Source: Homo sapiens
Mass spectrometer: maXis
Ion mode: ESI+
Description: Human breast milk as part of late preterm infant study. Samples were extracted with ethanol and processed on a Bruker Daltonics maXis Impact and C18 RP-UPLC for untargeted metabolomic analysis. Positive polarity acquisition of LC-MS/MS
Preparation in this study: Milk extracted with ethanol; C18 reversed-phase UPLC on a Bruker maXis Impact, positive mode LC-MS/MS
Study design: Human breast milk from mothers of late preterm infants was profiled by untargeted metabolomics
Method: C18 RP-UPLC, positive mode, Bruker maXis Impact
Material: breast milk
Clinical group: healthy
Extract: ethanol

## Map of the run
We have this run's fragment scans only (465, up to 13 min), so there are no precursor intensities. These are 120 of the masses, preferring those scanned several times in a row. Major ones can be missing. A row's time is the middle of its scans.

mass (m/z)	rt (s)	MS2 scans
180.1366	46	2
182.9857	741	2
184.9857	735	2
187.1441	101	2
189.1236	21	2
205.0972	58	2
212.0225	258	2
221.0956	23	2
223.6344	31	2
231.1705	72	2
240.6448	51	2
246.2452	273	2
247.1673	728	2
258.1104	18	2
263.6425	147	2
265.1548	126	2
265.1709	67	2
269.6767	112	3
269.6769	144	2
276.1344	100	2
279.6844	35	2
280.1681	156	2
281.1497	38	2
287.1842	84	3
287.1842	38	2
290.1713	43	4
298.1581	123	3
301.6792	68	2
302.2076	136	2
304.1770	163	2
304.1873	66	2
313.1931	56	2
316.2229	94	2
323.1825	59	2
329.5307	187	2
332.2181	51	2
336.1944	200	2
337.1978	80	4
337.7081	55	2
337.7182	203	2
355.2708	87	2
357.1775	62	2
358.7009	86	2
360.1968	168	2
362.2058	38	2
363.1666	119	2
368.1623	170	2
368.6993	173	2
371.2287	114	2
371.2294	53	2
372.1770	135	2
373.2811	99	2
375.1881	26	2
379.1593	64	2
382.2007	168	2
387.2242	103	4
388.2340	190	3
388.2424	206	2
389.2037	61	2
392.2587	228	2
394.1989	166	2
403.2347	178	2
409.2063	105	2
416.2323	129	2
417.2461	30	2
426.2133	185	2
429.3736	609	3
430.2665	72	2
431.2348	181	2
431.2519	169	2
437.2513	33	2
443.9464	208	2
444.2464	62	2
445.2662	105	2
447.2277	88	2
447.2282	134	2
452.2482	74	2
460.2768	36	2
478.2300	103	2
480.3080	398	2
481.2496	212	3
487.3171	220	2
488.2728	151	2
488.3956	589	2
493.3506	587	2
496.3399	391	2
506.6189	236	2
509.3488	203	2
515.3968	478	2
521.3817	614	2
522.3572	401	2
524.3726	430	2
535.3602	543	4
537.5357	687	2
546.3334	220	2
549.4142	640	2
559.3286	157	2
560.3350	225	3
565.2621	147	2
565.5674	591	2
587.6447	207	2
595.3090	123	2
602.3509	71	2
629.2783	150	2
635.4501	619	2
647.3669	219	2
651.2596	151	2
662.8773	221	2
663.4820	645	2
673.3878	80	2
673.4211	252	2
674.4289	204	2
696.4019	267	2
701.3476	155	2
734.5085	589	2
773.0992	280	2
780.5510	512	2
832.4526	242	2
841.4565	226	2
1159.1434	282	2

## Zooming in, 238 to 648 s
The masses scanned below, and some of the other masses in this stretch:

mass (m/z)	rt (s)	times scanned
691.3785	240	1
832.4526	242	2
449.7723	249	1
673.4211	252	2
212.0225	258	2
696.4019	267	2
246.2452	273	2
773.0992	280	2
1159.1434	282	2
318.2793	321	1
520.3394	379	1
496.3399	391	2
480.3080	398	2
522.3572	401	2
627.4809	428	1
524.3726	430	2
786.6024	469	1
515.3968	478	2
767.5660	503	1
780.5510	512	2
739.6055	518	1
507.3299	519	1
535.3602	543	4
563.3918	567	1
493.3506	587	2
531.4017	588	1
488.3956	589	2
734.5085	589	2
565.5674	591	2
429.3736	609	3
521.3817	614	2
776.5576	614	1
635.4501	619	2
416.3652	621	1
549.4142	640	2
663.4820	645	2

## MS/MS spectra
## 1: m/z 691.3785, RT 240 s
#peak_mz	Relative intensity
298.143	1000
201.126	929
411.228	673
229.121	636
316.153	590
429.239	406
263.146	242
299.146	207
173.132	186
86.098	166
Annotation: By mass alone: 173.132 C13H17+. Formula: undetermined. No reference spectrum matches.

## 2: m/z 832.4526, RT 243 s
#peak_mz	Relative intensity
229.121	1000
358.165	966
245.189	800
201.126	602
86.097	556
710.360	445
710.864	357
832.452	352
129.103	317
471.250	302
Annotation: By mass alone: 86.097 C5H12N+. Commonly read as 86.097 (leucine or isoleucine immonium), though other structures fit. Formula: undetermined. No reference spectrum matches.

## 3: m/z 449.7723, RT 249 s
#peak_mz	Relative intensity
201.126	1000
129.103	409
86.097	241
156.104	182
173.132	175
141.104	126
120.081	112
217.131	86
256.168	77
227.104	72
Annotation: By mass alone: 173.132 C13H17+, 120.081 C8H10N+, 86.097 C5H12N+. Commonly read as 86.097 (leucine or isoleucine immonium), though other structures fit. Formula: undetermined. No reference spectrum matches.

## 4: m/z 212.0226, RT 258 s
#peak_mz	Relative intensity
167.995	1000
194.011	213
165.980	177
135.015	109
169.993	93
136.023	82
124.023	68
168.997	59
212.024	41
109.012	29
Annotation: Neutral losses: H2O to 194.011, C2H6O to 165.980. Formula candidates: C5H10NO6S+, score 0.73; C8H7ClN3O2+, score 0.25. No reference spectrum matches.

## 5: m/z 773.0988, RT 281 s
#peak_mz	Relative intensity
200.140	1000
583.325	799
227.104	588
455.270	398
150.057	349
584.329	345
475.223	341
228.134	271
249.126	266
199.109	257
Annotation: Formula: undetermined. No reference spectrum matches.

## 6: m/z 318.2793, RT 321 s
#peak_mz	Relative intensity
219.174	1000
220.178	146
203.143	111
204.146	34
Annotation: The ion is C21H36NO+.

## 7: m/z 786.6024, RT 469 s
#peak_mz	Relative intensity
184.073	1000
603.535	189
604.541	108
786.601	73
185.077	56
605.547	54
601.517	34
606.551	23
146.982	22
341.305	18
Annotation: The ion is C44H85NO8P+.

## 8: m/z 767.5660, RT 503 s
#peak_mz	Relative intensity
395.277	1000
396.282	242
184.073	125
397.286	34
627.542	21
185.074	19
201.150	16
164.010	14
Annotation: Best ion formula, uncertain: C42H80NaO10+.

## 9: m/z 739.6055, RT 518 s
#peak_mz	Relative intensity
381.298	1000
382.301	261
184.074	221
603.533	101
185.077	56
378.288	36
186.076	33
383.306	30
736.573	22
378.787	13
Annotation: The ion is C42H84NaO8+.

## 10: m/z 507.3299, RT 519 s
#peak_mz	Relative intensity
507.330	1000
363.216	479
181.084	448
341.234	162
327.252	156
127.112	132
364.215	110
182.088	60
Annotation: Best ion formula, uncertain: C27H48NaO7+.

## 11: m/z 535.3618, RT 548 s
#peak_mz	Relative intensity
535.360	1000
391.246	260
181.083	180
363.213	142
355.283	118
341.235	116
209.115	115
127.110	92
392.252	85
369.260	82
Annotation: Best ion formula, uncertain: C29H52NaO7+.

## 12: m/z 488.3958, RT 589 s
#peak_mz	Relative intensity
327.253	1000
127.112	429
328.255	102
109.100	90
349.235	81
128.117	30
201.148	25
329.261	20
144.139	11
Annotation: Best ion formula, uncertain: C27H54NO6+.

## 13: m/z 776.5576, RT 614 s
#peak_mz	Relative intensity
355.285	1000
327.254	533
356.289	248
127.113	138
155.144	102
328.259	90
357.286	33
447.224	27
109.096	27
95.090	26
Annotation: By mass alone: 155.144 C10H19O+, 127.113 C8H15O+. Formula: undetermined. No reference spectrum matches.

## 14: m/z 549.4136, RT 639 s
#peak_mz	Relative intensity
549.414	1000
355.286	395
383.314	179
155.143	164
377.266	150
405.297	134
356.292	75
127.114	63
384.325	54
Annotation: C31H58NaO6+; most likely C31H58O6 as [M+Na]+. No structure assigned. Likely class: Glycerolipids.

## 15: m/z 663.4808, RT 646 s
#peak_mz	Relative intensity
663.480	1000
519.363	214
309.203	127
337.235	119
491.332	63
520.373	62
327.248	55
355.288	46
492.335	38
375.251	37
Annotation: C37H68NaO8+; most likely C37H68O8 as [M+Na]+. No structure assigned.

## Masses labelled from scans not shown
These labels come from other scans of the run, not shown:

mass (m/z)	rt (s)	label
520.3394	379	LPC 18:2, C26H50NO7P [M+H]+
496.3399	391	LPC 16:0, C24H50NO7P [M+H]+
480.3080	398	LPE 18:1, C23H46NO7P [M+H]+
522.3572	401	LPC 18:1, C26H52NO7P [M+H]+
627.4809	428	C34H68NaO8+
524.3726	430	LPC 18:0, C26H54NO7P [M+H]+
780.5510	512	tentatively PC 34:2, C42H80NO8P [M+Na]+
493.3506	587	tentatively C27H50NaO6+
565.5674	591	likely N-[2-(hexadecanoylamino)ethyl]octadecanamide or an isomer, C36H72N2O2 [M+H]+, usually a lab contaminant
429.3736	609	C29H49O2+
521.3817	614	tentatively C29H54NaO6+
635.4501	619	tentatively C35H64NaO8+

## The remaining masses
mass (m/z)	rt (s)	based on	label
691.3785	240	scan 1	no label
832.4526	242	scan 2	no label
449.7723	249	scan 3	no label
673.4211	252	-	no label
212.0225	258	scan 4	no label
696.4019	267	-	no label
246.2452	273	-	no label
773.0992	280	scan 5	no label
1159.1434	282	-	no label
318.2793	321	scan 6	C21H36NO+
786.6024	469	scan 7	C44H85NO8P+
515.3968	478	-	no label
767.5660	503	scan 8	tentatively C42H80NaO10+
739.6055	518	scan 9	C42H84NaO8+
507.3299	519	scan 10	tentatively C27H48NaO7+
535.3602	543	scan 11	tentatively C29H52NaO7+
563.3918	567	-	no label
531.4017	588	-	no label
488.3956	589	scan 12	tentatively C27H54NO6+
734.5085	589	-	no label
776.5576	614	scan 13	no label
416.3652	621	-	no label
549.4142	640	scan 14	probably C31H58O6 [M+Na]+
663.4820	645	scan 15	probably C37H68O8 [M+Na]+